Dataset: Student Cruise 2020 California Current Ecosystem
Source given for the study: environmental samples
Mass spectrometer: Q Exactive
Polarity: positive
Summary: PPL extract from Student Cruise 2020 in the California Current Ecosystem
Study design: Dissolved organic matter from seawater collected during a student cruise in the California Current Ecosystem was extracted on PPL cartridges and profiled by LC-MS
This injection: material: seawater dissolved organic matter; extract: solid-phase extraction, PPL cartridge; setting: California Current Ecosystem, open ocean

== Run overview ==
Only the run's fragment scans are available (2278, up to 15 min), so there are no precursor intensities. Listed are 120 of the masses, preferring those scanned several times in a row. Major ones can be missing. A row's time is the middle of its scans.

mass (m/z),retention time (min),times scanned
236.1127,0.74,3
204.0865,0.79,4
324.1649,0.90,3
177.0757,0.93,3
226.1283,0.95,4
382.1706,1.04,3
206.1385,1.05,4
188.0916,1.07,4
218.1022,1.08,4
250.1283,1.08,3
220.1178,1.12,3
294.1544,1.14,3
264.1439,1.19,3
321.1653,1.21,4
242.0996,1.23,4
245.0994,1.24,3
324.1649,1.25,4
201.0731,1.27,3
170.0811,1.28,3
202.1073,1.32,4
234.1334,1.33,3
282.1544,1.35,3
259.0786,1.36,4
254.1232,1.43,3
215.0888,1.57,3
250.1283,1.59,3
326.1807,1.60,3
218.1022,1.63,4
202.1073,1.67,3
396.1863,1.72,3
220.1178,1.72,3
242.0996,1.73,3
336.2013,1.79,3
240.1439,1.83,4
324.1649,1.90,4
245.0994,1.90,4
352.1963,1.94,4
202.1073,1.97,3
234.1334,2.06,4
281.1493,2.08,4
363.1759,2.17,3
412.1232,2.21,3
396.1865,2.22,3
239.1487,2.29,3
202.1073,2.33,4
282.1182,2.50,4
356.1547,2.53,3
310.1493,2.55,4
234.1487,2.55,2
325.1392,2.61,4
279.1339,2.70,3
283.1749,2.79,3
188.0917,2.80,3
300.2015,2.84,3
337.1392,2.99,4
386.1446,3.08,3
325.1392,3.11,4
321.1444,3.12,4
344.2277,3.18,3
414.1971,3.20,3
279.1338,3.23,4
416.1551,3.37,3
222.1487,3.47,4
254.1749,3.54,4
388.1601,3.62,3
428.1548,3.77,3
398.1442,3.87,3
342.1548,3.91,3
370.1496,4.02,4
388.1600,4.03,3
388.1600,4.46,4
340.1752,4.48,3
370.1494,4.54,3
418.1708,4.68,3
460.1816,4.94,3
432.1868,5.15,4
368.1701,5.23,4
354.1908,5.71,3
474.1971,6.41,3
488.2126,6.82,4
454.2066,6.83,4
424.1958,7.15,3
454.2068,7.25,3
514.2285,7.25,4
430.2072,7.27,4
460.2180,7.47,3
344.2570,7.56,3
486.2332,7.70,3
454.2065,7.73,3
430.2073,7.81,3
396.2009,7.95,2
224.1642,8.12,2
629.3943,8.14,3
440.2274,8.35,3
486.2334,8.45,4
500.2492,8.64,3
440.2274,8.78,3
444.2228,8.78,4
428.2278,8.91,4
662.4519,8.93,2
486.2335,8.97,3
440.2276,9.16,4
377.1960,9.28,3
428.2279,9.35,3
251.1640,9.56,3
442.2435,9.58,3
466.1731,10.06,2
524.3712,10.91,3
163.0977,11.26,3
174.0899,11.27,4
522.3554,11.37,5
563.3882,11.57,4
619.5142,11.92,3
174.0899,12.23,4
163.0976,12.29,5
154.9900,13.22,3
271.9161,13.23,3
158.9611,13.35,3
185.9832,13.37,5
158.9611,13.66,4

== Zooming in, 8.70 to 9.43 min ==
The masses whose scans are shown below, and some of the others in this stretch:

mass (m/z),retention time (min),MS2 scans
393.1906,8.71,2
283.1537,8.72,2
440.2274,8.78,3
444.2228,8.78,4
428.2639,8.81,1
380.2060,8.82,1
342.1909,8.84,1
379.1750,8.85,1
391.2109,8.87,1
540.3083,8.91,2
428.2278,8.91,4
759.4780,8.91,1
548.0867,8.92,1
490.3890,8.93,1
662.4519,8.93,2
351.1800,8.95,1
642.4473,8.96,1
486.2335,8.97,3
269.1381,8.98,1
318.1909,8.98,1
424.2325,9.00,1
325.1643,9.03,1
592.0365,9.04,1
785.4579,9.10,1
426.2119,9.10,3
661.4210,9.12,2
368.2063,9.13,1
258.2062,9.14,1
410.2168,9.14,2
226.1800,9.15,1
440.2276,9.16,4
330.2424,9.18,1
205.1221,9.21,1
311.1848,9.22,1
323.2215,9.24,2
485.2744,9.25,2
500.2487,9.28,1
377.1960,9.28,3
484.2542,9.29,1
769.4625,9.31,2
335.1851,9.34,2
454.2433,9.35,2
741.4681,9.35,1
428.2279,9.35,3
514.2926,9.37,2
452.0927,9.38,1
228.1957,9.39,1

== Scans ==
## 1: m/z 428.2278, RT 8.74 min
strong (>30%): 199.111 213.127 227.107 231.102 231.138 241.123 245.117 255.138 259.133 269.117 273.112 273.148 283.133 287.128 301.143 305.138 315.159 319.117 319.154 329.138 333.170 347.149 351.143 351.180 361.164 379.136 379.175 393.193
Likely formula C21H30O8 ([M+NH4]+, ion C21H34NO8+). (p = 0.99).
Fragment ions:
393.193 C21H29O7+ (H2O + NH3 lost)
379.175 C20H27O7+
351.180 C19H27O6+ (C2H7NO2 lost)
347.149 C19H23O6+
333.170 C19H25O5+
329.138 C19H21O5+
319.154 C18H23O5+
315.159 C19H23O4+
301.143 C18H21O4+
283.133 C18H19O3+
231.138 C15H19O2+
231.102 C14H15O3+
227.107 C15H15O2+
213.127 C15H17O+
199.111 C14H15O+

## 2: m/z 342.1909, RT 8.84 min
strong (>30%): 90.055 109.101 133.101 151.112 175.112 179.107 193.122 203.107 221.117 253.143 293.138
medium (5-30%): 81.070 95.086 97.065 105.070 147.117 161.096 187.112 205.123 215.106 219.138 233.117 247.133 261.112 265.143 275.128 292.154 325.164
The ion is C17H28NO6+. (p = 0.97).
Fragment ions:
292.154 C16H22NO4+
275.128 C16H19O4+
261.112 C15H17O4+
253.143 C14H21O4+ (C3H7NO2 lost)
247.133 C15H19O3+
233.117 C14H17O3+
221.117 C13H17O3+
219.138 C14H19O2+
215.106 C14H15O2+
205.123 C13H17O2+
193.122 C12H17O2+
187.112 C13H15O+
179.107 C11H15O2+
175.112 C12H15O+
161.096 C11H13O+
151.112 C10H15O+
147.117 C11H15+
133.101 C10H13+
109.101 C8H13+
105.070 C8H9+
97.065 C6H9O+
95.086 C7H11+
90.055 C3H8NO2+
81.070 C6H9+

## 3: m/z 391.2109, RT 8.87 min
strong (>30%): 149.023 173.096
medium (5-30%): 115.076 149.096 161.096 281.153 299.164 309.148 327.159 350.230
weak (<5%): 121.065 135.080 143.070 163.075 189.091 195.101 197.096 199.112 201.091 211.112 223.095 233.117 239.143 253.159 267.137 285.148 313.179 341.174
Likely formula C22H30O6 ([M+H]+, ion C22H31O6+). (p = 0.97).
Fragment ions:
173.096 C12H13O+
161.096 C11H13O+
149.096 C10H13O+
149.023 C8H5O3+
143.070 C7H11O3+
115.076 C6H11O2+

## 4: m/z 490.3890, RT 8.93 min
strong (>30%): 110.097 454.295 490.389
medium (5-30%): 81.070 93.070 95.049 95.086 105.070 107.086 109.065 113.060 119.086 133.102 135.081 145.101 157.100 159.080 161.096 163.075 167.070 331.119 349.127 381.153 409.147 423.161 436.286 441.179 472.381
Mass differences fit H2O to 472.381. Small ions: 145.101 C11H13+, 135.081 C9H11O+, 133.102 C10H13+, 119.086 C9H11+, 113.060 C6H9O2+, 110.097 C7H12N+, 109.065 C7H9O+, 107.086 C8H11+, 105.070 C8H9+, 95.086 C7H11+, 95.049 C6H7O+, 93.070 C7H9+, 81.070 C6H9+. No confident formula. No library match.

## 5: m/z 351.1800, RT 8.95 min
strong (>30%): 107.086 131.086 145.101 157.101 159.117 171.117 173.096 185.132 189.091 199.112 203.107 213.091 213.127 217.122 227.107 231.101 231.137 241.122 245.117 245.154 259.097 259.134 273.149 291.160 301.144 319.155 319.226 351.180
The ion is C19H27O6+. (p = 1.00).
Fragment ions:
351.180 C19H27O6+ (precursor)
319.155 C18H23O5+ (CH4O lost)
301.144 C18H21O4+
291.160 C17H23O4+ (C2H4O2 lost)
273.149 C17H21O3+ (C2H6O3 lost)
259.134 C16H19O3+ (C3H8O3 lost)
245.154 C16H21O2+
241.122 C16H17O2+
231.101 C14H15O3+
217.122 C14H17O2+
213.127 C15H17O+
203.107 C13H15O2+
199.112 C14H15O+
189.091 C12H13O2+
185.132 C14H17+
173.096 C12H13O+
171.117 C13H15+
159.117 C12H15+
157.101 C12H13+
145.101 C11H13+
131.086 C10H11+
107.086 C8H11+

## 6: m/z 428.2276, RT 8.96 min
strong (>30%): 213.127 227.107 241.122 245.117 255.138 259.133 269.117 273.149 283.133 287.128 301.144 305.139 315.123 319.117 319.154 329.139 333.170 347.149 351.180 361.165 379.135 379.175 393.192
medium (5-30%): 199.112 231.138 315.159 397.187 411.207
Likely formula C21H30O8 ([M+NH4]+, ion C21H34NO8+). (p = 0.98).
Fragment ions:
397.187 C20H29O8+ (CH5N lost)
393.192 C21H29O7+ (H2O + NH3 lost)
379.175 C20H27O7+
361.165 C20H25O6+
351.180 C19H27O6+ (C2H7NO2 lost)
347.149 C19H23O6+
333.170 C19H25O5+
329.139 C19H21O5+
319.154 C18H23O5+
315.159 C19H23O4+
315.123 C18H19O5+
301.144 C18H21O4+
283.133 C18H19O3+
227.107 C15H15O2+
213.127 C15H17O+
199.112 C14H15O+

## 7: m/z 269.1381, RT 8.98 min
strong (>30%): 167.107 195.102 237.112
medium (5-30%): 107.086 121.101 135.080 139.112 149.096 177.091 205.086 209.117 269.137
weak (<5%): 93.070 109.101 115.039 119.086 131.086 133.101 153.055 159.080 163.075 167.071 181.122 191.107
Likely formula C14H20O5 ([M+H]+, ion C14H21O5+). (p = 0.97).
Fragment ions:
269.137 C14H21O5+ (precursor)
237.112 C13H17O4+ (CH4O lost)
209.117 C12H17O3+ (C2H4O2 lost)
205.086 C12H13O3+
195.102 C11H15O3+ (C3H6O2 lost)
177.091 C11H13O2+ (C3H8O3 lost)
167.107 C10H15O2+
149.096 C10H13O+
139.112 C9H15O+
135.080 C9H11O+
121.101 C9H13+
107.086 C8H11+

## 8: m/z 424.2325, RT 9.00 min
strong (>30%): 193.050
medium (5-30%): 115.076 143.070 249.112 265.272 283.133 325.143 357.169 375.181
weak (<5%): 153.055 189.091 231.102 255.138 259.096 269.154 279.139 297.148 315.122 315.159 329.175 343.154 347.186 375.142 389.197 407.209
Likely formula C22H30O7 ([M+NH4]+, ion C22H34NO7+). (p = 0.92).
Fragment ions:
375.181 C21H27O6+
347.186 C20H27O5+ (C2H7NO2 lost)
329.175 C20H25O4+
315.159 C19H23O4+
297.148 C19H21O3+
249.112 C14H17O4+
193.050 C10H9O4+
143.070 C7H11O3+
115.076 C6H11O2+

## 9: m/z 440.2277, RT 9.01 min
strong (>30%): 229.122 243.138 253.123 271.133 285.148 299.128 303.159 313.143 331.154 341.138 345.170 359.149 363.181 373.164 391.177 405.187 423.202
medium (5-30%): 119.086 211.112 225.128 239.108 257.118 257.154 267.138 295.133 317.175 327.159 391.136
Likely formula C22H30O8 ([M+NH4]+, ion C22H34NO8+). (p = 0.99).
Fragment ions:
423.202 C22H31O8+ (NH3 lost)
391.177 C21H27O7+
363.181 C20H27O6+ (C2H7NO2 lost)
345.170 C20H25O5+
341.138 C20H21O5+
331.154 C19H23O5+
317.175 C19H25O4+
313.143 C19H21O4+
303.159 C18H23O4+
295.133 C19H19O3+
257.154 C17H21O2+
243.138 C16H19O2+
239.108 C16H15O2+
229.122 C15H17O2+
225.128 C16H17O+
211.112 C15H15O+
119.086 C9H11+

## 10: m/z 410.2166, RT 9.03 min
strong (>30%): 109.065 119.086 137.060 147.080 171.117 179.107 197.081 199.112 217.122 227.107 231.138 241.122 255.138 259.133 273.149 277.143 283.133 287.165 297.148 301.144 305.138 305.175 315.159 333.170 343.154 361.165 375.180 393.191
Likely formula C21H28O7 ([M+NH4]+, ion C21H32NO7+). (p = 0.99).
Fragment ions:
393.191 C21H29O7+ (NH3 lost)
375.180 C21H27O6+ (H2O + NH3 lost)
361.165 C20H25O6+
333.170 C19H25O5+ (C2H7NO2 lost)
315.159 C19H23O4+
305.175 C18H25O4+
305.138 C17H21O5+
301.144 C18H21O4+
297.148 C19H21O3+
287.165 C18H23O3+
283.133 C18H19O3+
277.143 C16H21O4+
273.149 C17H21O3+
259.133 C16H19O3+
231.138 C15H19O2+
217.122 C14H17O2+
199.112 C14H15O+
197.081 C10H13O4+
179.107 C11H15O2+
171.117 C13H15+
147.080 C10H11O+
137.060 C8H9O2+
119.086 C9H11+
109.065 C7H9O+

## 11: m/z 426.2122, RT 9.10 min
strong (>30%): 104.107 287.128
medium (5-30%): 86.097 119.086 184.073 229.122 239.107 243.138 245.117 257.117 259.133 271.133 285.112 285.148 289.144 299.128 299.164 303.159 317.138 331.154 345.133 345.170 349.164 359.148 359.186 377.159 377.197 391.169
The ion is C21H32NO8+. (p = 0.97).
Fragment ions:
345.170 C20H25O5+
331.154 C19H23O5+
317.138 C18H21O5+
303.159 C18H23O4+
299.128 C18H19O4+
289.144 C17H21O4+
285.148 C18H21O3+
259.133 C16H19O3+
245.117 C15H17O3+
243.138 C16H19O2+
229.122 C15H17O2+
119.086 C9H11+

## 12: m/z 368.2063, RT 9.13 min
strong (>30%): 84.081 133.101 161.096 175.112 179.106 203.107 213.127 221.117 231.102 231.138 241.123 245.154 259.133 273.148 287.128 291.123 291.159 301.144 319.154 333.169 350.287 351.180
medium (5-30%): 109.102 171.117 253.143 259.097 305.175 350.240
The ion is C19H30NO6+. (p = 1.00).
Fragment ions:
351.180 C19H27O6+ (NH3 lost)
319.154 C18H23O5+
305.175 C18H25O4+ (CH5NO2 lost)
301.144 C18H21O4+
291.159 C17H23O4+ (C2H7NO2 lost)
291.123 C16H19O5+
287.128 C17H19O4+
273.148 C17H21O3+
259.133 C16H19O3+
253.143 C14H21O4+
245.154 C16H21O2+
241.123 C16H17O2+
231.138 C15H19O2+
221.117 C13H17O3+
203.107 C13H15O2+
179.106 C11H15O2+
175.112 C12H15O+
171.117 C13H15+
161.096 C11H13O+
133.101 C10H13+
109.102 C8H13+

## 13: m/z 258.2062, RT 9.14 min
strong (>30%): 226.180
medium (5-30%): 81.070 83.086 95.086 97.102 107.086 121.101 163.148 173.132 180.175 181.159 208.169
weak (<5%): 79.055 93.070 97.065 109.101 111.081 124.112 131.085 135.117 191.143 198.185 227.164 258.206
Likely formula C14H27NO3 ([M+H]+, ion C14H28NO3+). (p = 0.99). Class: Fatty Acyls.
Fragment ions:
258.206 C14H28NO3+ (precursor)
226.180 C13H24NO2+ (CH4O lost)
208.169 C13H22NO+
198.185 C12H24NO+ (C2H4O2 lost)
181.159 C12H21O+ (C2H7NO2 lost)
180.175 C12H22N+ (C2H6O3 lost)
173.132 C13H17+
163.148 C12H19+
121.101 C9H13+
107.086 C8H11+
97.102 C7H13+
95.086 C7H11+
93.070 C7H9+
83.086 C6H11+
81.070 C6H9+
Possible structures for C14H27NO3 [M+H]+ (probability):
COC(=O)CCCCCCCCCCCC(N)=O (in silico): 0.09
14-amino-14-oxotetradecanoic acid, NC(=O)CCCCCCCCCCCCC(=O)O (in silico): 0.03
other: 0.88

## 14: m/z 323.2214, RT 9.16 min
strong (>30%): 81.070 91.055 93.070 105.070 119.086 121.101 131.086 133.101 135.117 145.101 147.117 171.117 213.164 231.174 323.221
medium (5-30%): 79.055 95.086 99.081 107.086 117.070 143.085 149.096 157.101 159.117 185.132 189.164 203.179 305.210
The ion is C19H31O4+. (p = 1.00).
Fragment ions:
323.221 C19H31O4+ (precursor)
231.174 C16H23O+ (C3H8O3 lost)
213.164 C16H21+
203.179 C15H23+
189.164 C14H21+
171.117 C13H15+
159.117 C12H15+
157.101 C12H13+
149.096 C10H13O+
147.117 C11H15+
145.101 C11H13+
143.085 C11H11+
135.117 C10H15+
133.101 C10H13+
131.086 C10H11+
121.101 C9H13+
119.086 C9H11+
117.070 C9H9+
107.086 C8H11+
105.070 C8H9+
99.081 C6H11O+
95.086 C7H11+
93.070 C7H9+
91.055 C7H7+
81.070 C6H9+
79.055 C6H7+

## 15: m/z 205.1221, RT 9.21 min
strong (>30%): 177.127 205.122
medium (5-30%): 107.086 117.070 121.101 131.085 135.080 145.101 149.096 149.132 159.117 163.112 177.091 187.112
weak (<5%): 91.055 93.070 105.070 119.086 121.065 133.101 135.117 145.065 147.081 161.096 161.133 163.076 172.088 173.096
The ion is C13H17O2+. (p = 1.00).
Fragment ions:
205.122 C13H17O2+ (precursor)
187.112 C13H15O+ (H2O lost)
177.127 C12H17O+ (CO lost)
177.091 C11H13O2+ (C2H4 lost)
173.096 C12H13O+ (CH4O lost)
172.088 C12H12O+•
163.112 C11H15O+ (C2H2O lost)
163.076 C10H11O2+ (C3H6 lost)
161.133 C12H17+ (CO2 lost)
161.096 C11H13O+ (C2H4O lost)
159.117 C12H15+ (CH2O2 lost)
149.132 C11H17+ (C2O2 lost)
149.096 C10H13O+ (C3H4O lost)
147.081 C10H11O+ (C3H6O lost)
145.101 C11H13+ (C2H4O2 lost)
145.065 C10H9O+ (C3H8O lost)
135.117 C10H15+ (C3H2O2 lost)
135.080 C9H11O+ (C4H6O lost)
133.101 C10H13+ (C3H4O2 lost)
131.085 C10H11+ (C3H6O2 lost)
121.101 C9H13+ (C4H4O2 lost)
121.065 C8H9O+ (C5H8O lost)
119.086 C9H11+ (C4H6O2 lost)
117.070 C9H9+ (C4H8O2 lost)
107.086 C8H11+ (C5H6O2 lost)
105.070 C8H9+
93.070 C7H9+
91.055 C7H7+

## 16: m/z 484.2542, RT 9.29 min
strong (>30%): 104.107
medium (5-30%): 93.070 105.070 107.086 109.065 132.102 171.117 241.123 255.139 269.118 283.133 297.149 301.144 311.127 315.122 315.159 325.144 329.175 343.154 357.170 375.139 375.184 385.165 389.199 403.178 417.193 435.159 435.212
The ion is C24H38NO9+. (p = 0.90).
Fragment ions:
417.193 C23H29O7+
385.165 C22H25O6+
357.170 C21H25O5+
255.139 C17H19O2+
241.123 C16H17O2+
171.117 C13H15+
109.065 C7H9O+
107.086 C8H11+
105.070 C8H9+
93.070 C7H9+

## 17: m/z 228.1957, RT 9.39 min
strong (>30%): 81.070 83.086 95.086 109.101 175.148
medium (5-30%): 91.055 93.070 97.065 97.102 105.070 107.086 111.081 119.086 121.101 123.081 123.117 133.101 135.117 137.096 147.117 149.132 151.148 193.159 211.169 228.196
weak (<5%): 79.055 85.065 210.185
The ion is C13H26NO2+. (p = 1.00). Class: Fatty Acyls.
Fragment ions:
228.196 C13H26NO2+ (precursor)
211.169 C13H23O2+ (NH3 lost)
193.159 C13H21O+ (H2O + NH3 lost)
175.148 C13H19+ (2 H2O + NH3 lost)
151.148 C11H19+ (C2H7NO2 lost)
149.132 C11H17+
147.117 C11H15+
135.117 C10H15+
133.101 C10H13+
123.117 C9H15+
123.081 C8H11O+
121.101 C9H13+
119.086 C9H11+
111.081 C7H11O+
109.101 C8H13+
107.086 C8H11+
105.070 C8H9+
97.102 C7H13+
97.065 C6H9O+
95.086 C7H11+
93.070 C7H9+
91.055 C7H7+
85.065 C5H9O+
83.086 C6H11+
81.070 C6H9+
79.055 C6H7+

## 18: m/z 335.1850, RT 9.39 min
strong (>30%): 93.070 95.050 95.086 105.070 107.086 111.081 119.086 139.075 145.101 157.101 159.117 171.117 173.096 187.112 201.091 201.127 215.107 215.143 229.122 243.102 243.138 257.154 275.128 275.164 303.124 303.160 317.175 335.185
The ion is C19H27O5+. (p = 1.00).
Fragment ions:
335.185 C19H27O5+ (precursor)
317.175 C19H25O4+ (H2O lost)
303.160 C18H23O4+ (CH4O lost)
275.164 C17H23O3+ (C2H4O2 lost)
275.128 C16H19O4+ (C3H8O lost)
257.154 C17H21O2+ (C2H6O3 lost)
243.138 C16H19O2+ (C3H8O3 lost)
229.122 C15H17O2+
215.107 C14H15O2+
201.127 C14H17O+
201.091 C13H13O2+
187.112 C13H15O+
173.096 C12H13O+
171.117 C13H15+
159.117 C12H15+
157.101 C12H13+
145.101 C11H13+
139.075 C8H11O2+
119.086 C9H11+
111.081 C7H11O+
107.086 C8H11+
105.070 C8H9+
95.086 C7H11+
95.050 C6H7O+
93.070 C7H9+

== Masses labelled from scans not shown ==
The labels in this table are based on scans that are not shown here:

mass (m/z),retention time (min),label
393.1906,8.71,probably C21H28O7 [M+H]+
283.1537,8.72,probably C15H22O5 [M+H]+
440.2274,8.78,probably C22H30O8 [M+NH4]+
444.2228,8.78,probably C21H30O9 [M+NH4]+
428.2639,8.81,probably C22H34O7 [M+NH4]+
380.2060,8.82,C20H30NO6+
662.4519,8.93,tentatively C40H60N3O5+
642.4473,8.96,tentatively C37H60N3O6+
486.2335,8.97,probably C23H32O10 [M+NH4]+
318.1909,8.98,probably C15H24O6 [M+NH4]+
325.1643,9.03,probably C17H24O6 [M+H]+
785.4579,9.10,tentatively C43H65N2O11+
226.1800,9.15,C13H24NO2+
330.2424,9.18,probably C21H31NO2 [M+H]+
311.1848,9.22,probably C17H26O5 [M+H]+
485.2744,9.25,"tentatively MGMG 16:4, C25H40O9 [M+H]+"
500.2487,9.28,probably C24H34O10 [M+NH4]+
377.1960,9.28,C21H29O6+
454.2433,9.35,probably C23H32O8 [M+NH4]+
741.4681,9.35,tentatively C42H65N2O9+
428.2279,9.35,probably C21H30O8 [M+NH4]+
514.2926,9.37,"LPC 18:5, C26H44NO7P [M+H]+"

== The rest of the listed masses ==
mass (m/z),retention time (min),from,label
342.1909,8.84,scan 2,C17H28NO6+
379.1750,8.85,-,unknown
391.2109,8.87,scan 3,probably C22H30O6 [M+H]+
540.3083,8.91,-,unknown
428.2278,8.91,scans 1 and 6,probably C21H30O8 [M+NH4]+
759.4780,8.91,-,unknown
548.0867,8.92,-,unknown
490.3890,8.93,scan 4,unknown
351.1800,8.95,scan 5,C19H27O6+
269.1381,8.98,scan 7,probably C14H20O5 [M+H]+
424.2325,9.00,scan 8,probably C22H30O7 [M+NH4]+
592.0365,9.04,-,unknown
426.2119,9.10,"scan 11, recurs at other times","C21H32NO8+ (perhaps background, or a peak's tail)"
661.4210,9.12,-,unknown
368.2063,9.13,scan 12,C19H30NO6+
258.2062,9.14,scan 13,probably C14H27NO3 [M+H]+
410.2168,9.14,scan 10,probably C21H28O7 [M+NH4]+
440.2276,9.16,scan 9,probably C22H30O8 [M+NH4]+
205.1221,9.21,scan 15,C13H17O2+
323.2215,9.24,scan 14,C19H31O4+
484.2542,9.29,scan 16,C24H38NO9+
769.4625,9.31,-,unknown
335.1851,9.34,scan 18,C19H27O5+
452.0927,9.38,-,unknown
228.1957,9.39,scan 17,C13H26NO2+